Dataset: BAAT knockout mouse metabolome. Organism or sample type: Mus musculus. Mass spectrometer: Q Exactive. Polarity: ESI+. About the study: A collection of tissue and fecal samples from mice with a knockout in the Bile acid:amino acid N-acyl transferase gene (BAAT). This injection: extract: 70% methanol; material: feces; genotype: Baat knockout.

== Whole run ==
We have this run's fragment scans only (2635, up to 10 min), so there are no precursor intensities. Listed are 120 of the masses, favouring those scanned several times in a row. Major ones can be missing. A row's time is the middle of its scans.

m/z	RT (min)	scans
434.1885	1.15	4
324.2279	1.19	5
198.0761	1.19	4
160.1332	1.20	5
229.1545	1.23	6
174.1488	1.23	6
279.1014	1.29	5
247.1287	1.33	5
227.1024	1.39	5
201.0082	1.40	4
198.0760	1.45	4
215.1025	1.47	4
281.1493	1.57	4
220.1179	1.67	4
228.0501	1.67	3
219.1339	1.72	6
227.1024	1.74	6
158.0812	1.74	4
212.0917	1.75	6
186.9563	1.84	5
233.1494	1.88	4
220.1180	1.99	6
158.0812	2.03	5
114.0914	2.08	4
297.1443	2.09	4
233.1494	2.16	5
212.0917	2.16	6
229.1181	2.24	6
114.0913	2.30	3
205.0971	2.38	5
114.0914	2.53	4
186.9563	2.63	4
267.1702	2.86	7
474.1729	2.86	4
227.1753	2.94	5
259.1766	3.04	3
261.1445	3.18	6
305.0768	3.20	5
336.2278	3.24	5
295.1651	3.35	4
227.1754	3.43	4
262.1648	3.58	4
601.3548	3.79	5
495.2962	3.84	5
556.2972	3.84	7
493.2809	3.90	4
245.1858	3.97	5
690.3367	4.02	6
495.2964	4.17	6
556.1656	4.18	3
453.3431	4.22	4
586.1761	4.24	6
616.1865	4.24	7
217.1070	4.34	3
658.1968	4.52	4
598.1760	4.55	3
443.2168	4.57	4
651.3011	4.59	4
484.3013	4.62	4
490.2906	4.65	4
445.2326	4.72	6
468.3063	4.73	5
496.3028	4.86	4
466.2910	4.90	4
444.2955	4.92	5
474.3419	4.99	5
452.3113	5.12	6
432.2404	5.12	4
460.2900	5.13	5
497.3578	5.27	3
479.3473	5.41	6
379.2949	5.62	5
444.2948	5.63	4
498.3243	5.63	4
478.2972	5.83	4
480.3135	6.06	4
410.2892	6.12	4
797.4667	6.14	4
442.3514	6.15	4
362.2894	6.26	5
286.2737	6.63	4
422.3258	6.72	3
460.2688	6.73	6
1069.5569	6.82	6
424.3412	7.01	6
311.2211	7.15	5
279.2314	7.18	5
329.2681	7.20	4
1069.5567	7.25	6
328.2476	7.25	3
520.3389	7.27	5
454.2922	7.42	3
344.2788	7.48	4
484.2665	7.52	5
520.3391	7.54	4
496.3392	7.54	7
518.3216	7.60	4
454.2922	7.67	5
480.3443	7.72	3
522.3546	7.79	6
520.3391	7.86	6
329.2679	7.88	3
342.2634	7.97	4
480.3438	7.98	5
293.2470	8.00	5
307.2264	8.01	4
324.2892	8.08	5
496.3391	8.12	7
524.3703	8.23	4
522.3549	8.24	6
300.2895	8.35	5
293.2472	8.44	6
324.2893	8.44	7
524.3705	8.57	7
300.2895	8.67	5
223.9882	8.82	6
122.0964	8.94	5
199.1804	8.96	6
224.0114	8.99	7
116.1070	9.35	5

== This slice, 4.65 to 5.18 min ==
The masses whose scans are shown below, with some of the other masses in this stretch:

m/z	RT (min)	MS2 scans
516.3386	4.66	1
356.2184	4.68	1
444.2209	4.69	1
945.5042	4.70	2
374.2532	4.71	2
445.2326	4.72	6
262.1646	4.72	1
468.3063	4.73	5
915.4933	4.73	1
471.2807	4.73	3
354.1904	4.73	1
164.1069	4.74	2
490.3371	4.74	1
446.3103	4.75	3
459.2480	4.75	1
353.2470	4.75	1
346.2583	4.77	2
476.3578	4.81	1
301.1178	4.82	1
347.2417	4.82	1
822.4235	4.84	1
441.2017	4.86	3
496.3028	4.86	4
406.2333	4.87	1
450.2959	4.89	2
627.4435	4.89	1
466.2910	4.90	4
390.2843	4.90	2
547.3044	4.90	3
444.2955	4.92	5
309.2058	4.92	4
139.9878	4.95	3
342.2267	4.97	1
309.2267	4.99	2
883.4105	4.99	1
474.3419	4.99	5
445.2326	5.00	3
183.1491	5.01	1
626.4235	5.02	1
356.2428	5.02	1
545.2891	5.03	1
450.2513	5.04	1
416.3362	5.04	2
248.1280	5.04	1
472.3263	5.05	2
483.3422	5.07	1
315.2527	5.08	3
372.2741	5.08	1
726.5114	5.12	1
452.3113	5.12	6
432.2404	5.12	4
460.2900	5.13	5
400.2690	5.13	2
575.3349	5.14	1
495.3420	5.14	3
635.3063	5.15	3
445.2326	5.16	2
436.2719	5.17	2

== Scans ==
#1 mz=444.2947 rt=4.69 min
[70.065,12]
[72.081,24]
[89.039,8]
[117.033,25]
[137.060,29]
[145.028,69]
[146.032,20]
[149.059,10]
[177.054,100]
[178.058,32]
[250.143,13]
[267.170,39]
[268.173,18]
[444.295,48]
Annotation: By mass alone: 89.039 C7H5+, 72.081 C4H10N+, 70.065 C4H8N+.

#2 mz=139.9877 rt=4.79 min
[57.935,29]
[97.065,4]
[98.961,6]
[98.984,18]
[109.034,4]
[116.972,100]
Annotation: Reads as inorganic or metal-containing ion.

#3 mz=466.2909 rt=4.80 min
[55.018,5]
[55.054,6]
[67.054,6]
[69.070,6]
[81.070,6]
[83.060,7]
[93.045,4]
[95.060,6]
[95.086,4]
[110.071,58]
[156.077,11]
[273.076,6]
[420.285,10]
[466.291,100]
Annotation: Best ion formula, uncertain: C24H40N3O6+.
Assigned peaks: 55.018 C3H3O+; 55.054 C4H7+; 67.054 C5H7+; 69.070 C5H9+; 81.070 C6H9+; 83.060 C4H7N2+; 93.045 C5H5N2+; 95.060 C5H7N2+; 95.086 C7H11+; 110.071 C5H8N3+; 156.077 C6H10N3O2+; 420.285 C23H38N3O4+ loss of CH2O2; 466.291 C24H40N3O6+ precursor

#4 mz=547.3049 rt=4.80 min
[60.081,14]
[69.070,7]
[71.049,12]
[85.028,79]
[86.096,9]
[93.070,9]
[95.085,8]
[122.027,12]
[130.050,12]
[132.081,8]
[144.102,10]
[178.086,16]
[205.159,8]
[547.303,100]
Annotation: C26H47N2O8S+; most likely C26H43NO8S as [M+NH4]+. No structure assigned. A better scan would help confirm this.
Assigned peaks: 60.081 C3H10N+; 69.070 C5H9+; 71.049 C4H7O+; 85.028 C4H5O2+; 86.096 C5H12N+; 93.070 C7H9+; 95.085 C7H11+; 122.027 C3H8NO2S+; 130.050 C5H8NO3+; 132.081 C9H10N+; 144.102 C7H14NO2+; 178.086 C10H12NO2+; 205.159 C14H21O+; 547.303 C26H47N2O8S+ precursor

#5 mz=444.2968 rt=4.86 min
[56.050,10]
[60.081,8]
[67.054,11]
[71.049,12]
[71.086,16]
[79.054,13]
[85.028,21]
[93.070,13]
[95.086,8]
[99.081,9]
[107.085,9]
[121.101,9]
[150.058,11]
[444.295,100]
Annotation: Best ion formula, uncertain: C23H42NO7+.
Assigned peaks: 56.050 C3H6N+; 60.081 C3H10N+; 67.054 C5H7+; 71.049 C4H7O+; 71.086 C5H11+; 79.054 C6H7+; 85.028 C4H5O2+; 93.070 C7H9+; 95.086 C7H11+; 99.081 C6H11O+; 107.085 C8H11+; 121.101 C9H13+; 444.295 C23H42NO7+ precursor

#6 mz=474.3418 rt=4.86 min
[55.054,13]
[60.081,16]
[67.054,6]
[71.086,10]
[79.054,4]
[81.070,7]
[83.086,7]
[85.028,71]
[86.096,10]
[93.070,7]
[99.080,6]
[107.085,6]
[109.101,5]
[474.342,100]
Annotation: A weak lead: CAR 18:1;O3, C25H47NO7, [M+H]+.
Assigned peaks: 55.054 C4H7+; 60.081 C3H10N+; 67.054 C5H7+; 71.086 C5H11+; 79.054 C6H7+; 81.070 C6H9+; 83.086 C6H11+; 85.028 C4H5O2+; 86.096 C5H12N+; 93.070 C7H9+; 99.080 C6H11O+; 107.085 C8H11+; 109.101 C8H13+; 474.342 C25H48NO7+ precursor

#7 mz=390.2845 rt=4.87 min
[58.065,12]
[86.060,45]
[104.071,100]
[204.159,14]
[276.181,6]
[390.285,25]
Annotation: Best ion formula, uncertain: C20H40NO6+. A better scan would help confirm this.
Assigned peaks: 58.065 C3H8N+; 86.060 C4H8NO+; 104.071 C4H10NO2+; 204.159 C10H22NO3+ loss of C10H18O3; 276.181 C13H26NO5+ loss of C7H14O; 390.285 C20H40NO6+ precursor

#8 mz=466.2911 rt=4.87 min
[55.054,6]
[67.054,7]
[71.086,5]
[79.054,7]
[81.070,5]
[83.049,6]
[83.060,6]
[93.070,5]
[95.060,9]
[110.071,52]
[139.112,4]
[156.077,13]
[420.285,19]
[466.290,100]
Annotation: Best ion formula, uncertain: C24H40N3O6+.
Assigned peaks: 55.054 C4H7+; 67.054 C5H7+; 71.086 C5H11+; 79.054 C6H7+; 81.070 C6H9+; 83.049 C5H7O+; 83.060 C4H7N2+; 93.070 C7H9+; 95.060 C5H7N2+; 110.071 C5H8N3+; 139.112 C9H15O+; 156.077 C6H10N3O2+; 420.285 C23H38N3O4+ loss of CH2O2; 466.290 C24H40N3O6+ precursor

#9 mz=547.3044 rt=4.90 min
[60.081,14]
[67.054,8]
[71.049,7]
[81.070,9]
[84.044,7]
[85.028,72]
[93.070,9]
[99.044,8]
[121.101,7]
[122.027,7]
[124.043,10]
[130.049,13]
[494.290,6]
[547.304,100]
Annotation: C26H47N2O8S+; most likely C26H43NO8S as [M+NH4]+. No structure assigned. A better scan would help confirm this.
Assigned peaks: 60.081 C3H10N+; 67.054 C5H7+; 71.049 C4H7O+; 81.070 C6H9+; 84.044 C4H6NO+; 85.028 C4H5O2+; 93.070 C7H9+; 99.044 C5H7O2+; 121.101 C9H13+; 122.027 C3H8NO2S+; 124.043 C3H10NO2S+; 130.049 C5H8NO3+; 547.304 C26H47N2O8S+ precursor

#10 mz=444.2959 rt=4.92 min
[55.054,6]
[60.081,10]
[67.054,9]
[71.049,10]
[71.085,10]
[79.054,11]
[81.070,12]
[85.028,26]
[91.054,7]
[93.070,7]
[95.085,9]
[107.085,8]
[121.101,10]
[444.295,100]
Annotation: Best ion formula, uncertain: C23H42NO7+.
Assigned peaks: 55.054 C4H7+; 60.081 C3H10N+; 67.054 C5H7+; 71.049 C4H7O+; 71.085 C5H11+; 79.054 C6H7+; 81.070 C6H9+; 85.028 C4H5O2+; 91.054 C7H7+; 93.070 C7H9+; 95.085 C7H11+; 107.085 C8H11+; 121.101 C9H13+; 444.295 C23H42NO7+ precursor

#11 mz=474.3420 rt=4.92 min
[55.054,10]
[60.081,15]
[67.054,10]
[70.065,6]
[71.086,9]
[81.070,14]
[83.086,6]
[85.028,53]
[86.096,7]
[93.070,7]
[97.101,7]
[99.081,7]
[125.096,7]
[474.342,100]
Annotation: A weak lead: CAR 18:1;O3, C25H47NO7, [M+H]+.
Assigned peaks: 55.054 C4H7+; 60.081 C3H10N+; 67.054 C5H7+; 70.065 C4H8N+; 71.086 C5H11+; 81.070 C6H9+; 83.086 C6H11+; 85.028 C4H5O2+; 86.096 C5H12N+; 93.070 C7H9+; 97.101 C7H13+; 99.081 C6H11O+; 125.096 C8H13O+; 474.342 C25H48NO7+ precursor

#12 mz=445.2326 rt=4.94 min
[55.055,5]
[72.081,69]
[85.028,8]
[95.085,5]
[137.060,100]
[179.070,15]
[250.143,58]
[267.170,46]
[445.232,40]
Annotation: Tentatively JBIR-94, COc1cc(CCC(=O)NCCCCNC(=O)CCc2ccc(O)c(OC)c2)ccc1O (C24H32N2O6, [M+H]+). Likely class: Phenols.
Assigned peaks: 55.055 C4H7+; 72.081 C4H10N+; 85.028 C4H5O2+; 95.085 C7H11+; 137.060 C8H9O2+; 179.070 C10H11O3+; 250.143 C14H20NO3+ loss of C10H13NO3; 267.170 C14H23N2O3+ loss of C10H10O3; 445.232 C24H33N2O6+ precursor
Structure candidates for C24H32N2O6 [M+H]+, most likely first: JBIR-94, COc1cc(CCC(=O)NCCCCNC(=O)CCc2ccc(O)c(OC)c2)ccc1O 67%; none of these 33%

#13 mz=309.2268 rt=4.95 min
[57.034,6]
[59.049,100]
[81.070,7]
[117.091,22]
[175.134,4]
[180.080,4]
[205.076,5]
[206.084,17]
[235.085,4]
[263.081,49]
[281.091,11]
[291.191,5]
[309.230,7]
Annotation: C15H33O6+; most likely C15H32O6 as [M+H]+. No structure assigned. Likely class: Organooxygen compounds.
Assigned peaks: 57.034 C3H5O+; 59.049 C3H7O+; 81.070 C6H9+; 117.091 C6H13O2+ loss of C9H20O4; 175.134 C9H19O3+ loss of C6H14O3; 309.230 C15H33O6+ precursor
Structure candidates for C15H32O6 [M+H]+, most likely first: PPG (5), CC(O)COC(C)COC(C)COC(C)COC(C)CO 11%; OCCCOCCCOCCCOCCCOCCCO 5%; none of these 84%

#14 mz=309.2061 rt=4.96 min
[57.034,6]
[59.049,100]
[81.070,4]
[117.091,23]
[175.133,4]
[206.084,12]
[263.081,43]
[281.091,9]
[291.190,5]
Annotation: Best ion formula, uncertain: C18H29O4+.
Assigned peaks: 57.034 C3H5O+; 59.049 C3H7O+; 81.070 C6H9+; 117.091 C6H13O2+ loss of C12H16O2; 175.133 C9H19O3+ loss of C9H10O

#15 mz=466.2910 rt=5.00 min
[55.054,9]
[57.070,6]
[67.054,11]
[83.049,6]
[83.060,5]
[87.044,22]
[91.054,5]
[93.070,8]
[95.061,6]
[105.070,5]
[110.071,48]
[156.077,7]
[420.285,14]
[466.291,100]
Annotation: Best ion formula, uncertain: C24H40N3O6+. A better scan would help confirm this.
Assigned peaks: 55.054 C4H7+; 57.070 C4H9+; 67.054 C5H7+; 83.049 C5H7O+; 83.060 C4H7N2+; 87.044 C4H7O2+; 91.054 C7H7+; 93.070 C7H9+; 95.061 C5H7N2+; 105.070 C8H9+; 110.071 C5H8N3+; 156.077 C6H10N3O2+; 420.285 C23H38N3O4+ loss of CH2O2; 466.291 C24H40N3O6+ precursor

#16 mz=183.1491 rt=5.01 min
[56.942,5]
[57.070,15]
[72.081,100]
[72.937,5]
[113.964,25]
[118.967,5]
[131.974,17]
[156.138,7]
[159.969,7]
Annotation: C10H19N2O+; most likely C10H18N2O as [M+H]+. No structure assigned.
Assigned peaks: 57.070 C4H9+ loss of C6H10N2O; 72.081 C4H10N+ loss of C6H9NO; 156.138 C9H18NO+ loss of HCN

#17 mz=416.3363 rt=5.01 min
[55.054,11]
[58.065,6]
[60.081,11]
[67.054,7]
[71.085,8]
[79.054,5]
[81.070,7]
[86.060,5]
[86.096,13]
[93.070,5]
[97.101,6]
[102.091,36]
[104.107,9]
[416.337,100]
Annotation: Best ion formula, uncertain: C23H46NO5+.
Assigned peaks: 55.054 C4H7+; 58.065 C3H8N+; 60.081 C3H10N+; 67.054 C5H7+; 71.085 C5H11+; 79.054 C6H7+; 81.070 C6H9+; 86.060 C4H8NO+; 86.096 C5H12N+; 93.070 C7H9+; 97.101 C7H13+; 102.091 C5H12NO+; 104.107 C5H14NO+; 416.337 C23H46NO5+ precursor

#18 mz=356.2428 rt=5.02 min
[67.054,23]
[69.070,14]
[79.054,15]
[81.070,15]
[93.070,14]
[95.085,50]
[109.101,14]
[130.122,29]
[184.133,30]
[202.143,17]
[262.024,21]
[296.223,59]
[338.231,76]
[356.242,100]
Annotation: Best ion formula, uncertain: C19H34NO5+.
Assigned peaks: 67.054 C5H7+; 69.070 C5H9+; 79.054 C6H7+; 81.070 C6H9+; 93.070 C7H9+; 95.085 C7H11+; 109.101 C8H13+; 130.122 C7H16NO+; 184.133 C10H18NO2+ loss of C9H16O3; 202.143 C10H20NO3+ loss of C9H14O2; 296.223 C17H30NO3+ loss of C2H4O2; 356.242 C19H34NO5+ precursor

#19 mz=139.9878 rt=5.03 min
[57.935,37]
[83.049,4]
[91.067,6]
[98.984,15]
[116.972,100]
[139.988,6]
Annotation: Reads as inorganic or metal-containing ion.

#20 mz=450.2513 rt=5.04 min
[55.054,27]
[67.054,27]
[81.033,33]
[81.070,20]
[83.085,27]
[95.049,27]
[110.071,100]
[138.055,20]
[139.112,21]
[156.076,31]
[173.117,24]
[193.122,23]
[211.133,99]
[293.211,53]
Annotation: C21H40NO7S+; most likely C21H39NO7S as [M+H]+. No structure assigned. A better scan would help confirm this.
Assigned peaks: 55.054 C4H7+; 67.054 C5H7+; 81.033 C5H5O+; 81.070 C6H9+; 83.085 C6H11+; 95.049 C6H7O+; 138.055 C7H8NO2+; 139.112 C9H15O+; 173.117 C9H17O3+; 193.122 C12H17O2+; 211.133 C12H19O3+; 293.211 C18H29O3+

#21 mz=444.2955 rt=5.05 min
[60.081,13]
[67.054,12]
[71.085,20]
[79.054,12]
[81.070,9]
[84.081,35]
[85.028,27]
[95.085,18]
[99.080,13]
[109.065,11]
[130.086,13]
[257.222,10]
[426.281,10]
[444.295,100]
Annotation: C23H42NO7+; most likely C23H41NO7 as [M+H]+. No structure assigned.
Assigned peaks: 60.081 C3H10N+; 67.054 C5H7+; 71.085 C5H11+; 79.054 C6H7+; 81.070 C6H9+; 84.081 C5H10N+; 85.028 C4H5O2+; 95.085 C7H11+; 99.080 C6H11O+; 109.065 C7H9O+; 130.086 C6H12NO2+; 444.295 C23H42NO7+ precursor

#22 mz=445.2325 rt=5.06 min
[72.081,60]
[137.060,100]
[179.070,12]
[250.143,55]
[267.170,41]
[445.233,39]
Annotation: Tentatively JBIR-94, COc1cc(CCC(=O)NCCCCNC(=O)CCc2ccc(O)c(OC)c2)ccc1O (C24H32N2O6, [M+H]+). Likely class: Phenols.
Assigned peaks: 72.081 C4H10N+; 137.060 C8H9O2+; 179.070 C10H11O3+; 250.143 C14H20NO3+ loss of C10H13NO3; 267.170 C14H23N2O3+ loss of C10H10O3; 445.233 C24H33N2O6+ precursor
Structure candidates for C24H32N2O6 [M+H]+, most likely first: JBIR-94, COc1cc(CCC(=O)NCCCCNC(=O)CCc2ccc(O)c(OC)c2)ccc1O 68%; none of these 32%

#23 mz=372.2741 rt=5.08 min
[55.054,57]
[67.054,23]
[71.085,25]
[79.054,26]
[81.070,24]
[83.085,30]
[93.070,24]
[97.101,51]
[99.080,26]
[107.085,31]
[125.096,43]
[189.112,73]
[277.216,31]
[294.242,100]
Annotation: The ion is C20H38NO5+.
Assigned peaks: 55.054 C4H7+; 67.054 C5H7+; 71.085 C5H11+; 79.054 C6H7+; 81.070 C6H9+; 83.085 C6H11+; 93.070 C7H9+; 97.101 C7H13+; 99.080 C6H11O+; 107.085 C8H11+; 125.096 C8H13O+; 189.112 C9H17O4+ loss of C11H21NO; 277.216 C18H29O2+; 294.242 C18H32NO2+ loss of C2H6O3

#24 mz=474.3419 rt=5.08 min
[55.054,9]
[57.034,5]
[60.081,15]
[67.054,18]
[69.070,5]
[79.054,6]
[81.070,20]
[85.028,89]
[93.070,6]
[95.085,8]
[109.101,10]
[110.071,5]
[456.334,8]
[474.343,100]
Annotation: A weak lead: CAR 18:1;O3, C25H47NO7, [M+H]+.
Assigned peaks: 55.054 C4H7+; 57.034 C3H5O+; 60.081 C3H10N+; 67.054 C5H7+; 69.070 C5H9+; 79.054 C6H7+; 81.070 C6H9+; 85.028 C4H5O2+; 93.070 C7H9+; 95.085 C7H11+; 109.101 C8H13+; 474.343 C25H48NO7+ precursor

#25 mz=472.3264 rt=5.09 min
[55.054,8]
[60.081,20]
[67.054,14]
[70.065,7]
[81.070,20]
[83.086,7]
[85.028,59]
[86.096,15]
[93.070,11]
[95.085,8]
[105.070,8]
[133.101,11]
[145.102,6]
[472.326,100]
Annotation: C25H46NO7+; most likely C25H45NO7 as [M+H]+. No structure assigned. Likely class: Fatty Acyls.
Assigned peaks: 55.054 C4H7+; 60.081 C3H10N+; 67.054 C5H7+; 70.065 C4H8N+; 81.070 C6H9+; 83.086 C6H11+; 85.028 C4H5O2+; 86.096 C5H12N+; 93.070 C7H9+; 95.085 C7H11+; 105.070 C8H9+; 133.101 C10H13+; 145.102 C11H13+; 472.326 C25H46NO7+ precursor

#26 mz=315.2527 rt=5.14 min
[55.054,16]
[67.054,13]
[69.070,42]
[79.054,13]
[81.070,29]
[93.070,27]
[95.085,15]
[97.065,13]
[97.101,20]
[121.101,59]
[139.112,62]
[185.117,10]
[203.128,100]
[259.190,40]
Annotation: [M+H]+, C18H34O4, CCCCOC(=O)CCCCCCCCC(=O)OCCCC, Dibutyl sebacate [level 2]. Class: Lipids and lipid-like molecules > Fatty Acyls.
Assigned peaks: 55.054 C4H7+; 67.054 C5H7+; 69.070 C5H9+; 79.054 C6H7+; 81.070 C6H9+; 93.070 C7H9+; 95.085 C7H11+; 97.065 C6H9O+; 97.101 C7H13+; 121.101 C9H13+; 139.112 C9H15O+ loss of C9H20O3; 185.117 C10H17O3+ loss of C8H18O; 203.128 C10H19O4+ loss of C8H16; 259.190 C14H27O4+ from *OC(=O)CCCCCCCCC(=O)OCCCC

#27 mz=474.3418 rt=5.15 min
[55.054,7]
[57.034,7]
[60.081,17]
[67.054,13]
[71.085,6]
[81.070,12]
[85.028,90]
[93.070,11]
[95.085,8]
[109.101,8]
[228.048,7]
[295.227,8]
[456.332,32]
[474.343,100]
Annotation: A weak lead: CAR 18:1;O3, C25H47NO7, [M+H]+.
Assigned peaks: 55.054 C4H7+; 57.034 C3H5O+; 60.081 C3H10N+; 67.054 C5H7+; 71.085 C5H11+; 81.070 C6H9+; 85.028 C4H5O2+; 93.070 C7H9+; 95.085 C7H11+; 109.101 C8H13+; 295.227 C18H31O3+ loss of C7H17NO4; 456.332 C25H46NO6+ loss of H2O; 474.343 C25H48NO7+ precursor

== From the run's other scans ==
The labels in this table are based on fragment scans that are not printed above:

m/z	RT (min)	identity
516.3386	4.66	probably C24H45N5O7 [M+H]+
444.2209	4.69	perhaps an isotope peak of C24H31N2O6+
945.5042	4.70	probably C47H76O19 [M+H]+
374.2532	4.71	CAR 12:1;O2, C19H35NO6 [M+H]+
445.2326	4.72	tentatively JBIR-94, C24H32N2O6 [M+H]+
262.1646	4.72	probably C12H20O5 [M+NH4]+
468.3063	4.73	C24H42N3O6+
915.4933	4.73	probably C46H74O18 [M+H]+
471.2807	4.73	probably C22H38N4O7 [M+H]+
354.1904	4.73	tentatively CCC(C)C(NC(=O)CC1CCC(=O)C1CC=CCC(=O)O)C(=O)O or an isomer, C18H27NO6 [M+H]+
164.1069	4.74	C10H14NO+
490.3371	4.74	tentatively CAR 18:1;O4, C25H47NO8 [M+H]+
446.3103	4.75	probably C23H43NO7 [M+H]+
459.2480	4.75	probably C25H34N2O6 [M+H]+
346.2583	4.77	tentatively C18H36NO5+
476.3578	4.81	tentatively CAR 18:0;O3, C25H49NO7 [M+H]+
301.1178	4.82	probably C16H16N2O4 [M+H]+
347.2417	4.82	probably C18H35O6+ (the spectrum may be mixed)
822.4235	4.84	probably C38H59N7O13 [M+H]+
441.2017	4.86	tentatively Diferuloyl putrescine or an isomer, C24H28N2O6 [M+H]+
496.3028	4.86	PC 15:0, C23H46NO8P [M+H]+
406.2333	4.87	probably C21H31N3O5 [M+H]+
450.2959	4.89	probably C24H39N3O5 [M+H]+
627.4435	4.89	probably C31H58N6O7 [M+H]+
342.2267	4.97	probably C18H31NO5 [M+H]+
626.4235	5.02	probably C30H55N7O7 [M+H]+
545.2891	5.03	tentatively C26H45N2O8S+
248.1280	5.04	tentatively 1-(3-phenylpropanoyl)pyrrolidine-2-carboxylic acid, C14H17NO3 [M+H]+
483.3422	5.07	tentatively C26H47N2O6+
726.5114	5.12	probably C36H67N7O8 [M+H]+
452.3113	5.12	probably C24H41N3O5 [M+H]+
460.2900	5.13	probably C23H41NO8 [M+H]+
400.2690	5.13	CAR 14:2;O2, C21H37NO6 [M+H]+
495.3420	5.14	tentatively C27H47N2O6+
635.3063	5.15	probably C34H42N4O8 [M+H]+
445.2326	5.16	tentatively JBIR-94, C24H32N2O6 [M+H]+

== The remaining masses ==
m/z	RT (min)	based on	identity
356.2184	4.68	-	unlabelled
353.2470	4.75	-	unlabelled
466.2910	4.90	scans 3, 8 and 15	tentatively C24H40N3O6+
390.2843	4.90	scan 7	tentatively C20H40NO6+
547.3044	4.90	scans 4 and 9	probably C26H43NO8S [M+NH4]+
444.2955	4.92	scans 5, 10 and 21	probably C23H41NO7 [M+H]+
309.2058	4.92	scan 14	tentatively C18H29O4+
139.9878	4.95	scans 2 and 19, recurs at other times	probably an inorganic or metal-containing ion (perhaps background, or a peak's tail)
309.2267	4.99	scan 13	probably C15H32O6 [M+H]+
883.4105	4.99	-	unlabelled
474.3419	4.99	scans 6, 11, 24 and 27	tentatively CAR 18:1;O3, C25H47NO7 [M+H]+
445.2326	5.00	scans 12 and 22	tentatively JBIR-94, C24H32N2O6 [M+H]+
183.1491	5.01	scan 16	probably C10H18N2O [M+H]+
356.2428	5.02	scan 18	tentatively C19H34NO5+
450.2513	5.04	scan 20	probably C21H39NO7S [M+H]+
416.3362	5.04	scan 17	tentatively C23H46NO5+
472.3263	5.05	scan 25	probably C25H45NO7 [M+H]+
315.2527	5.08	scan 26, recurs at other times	putatively Dibutyl sebacate, C18H34O4 [M+H]+, usually a lab contaminant (perhaps background, or a peak's tail)
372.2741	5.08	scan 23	C20H38NO5+
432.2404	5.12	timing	probably [M+H-H2O]+ of the molecule that gives 450.2513 (C21H39NO7S)
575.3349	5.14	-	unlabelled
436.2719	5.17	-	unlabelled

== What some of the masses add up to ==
- At 5.04 min, 2 masses probably come from one molecule, C21H39NO7S: 450.2513 [M+H]+ and 432.2404 [M+H-H2O]+.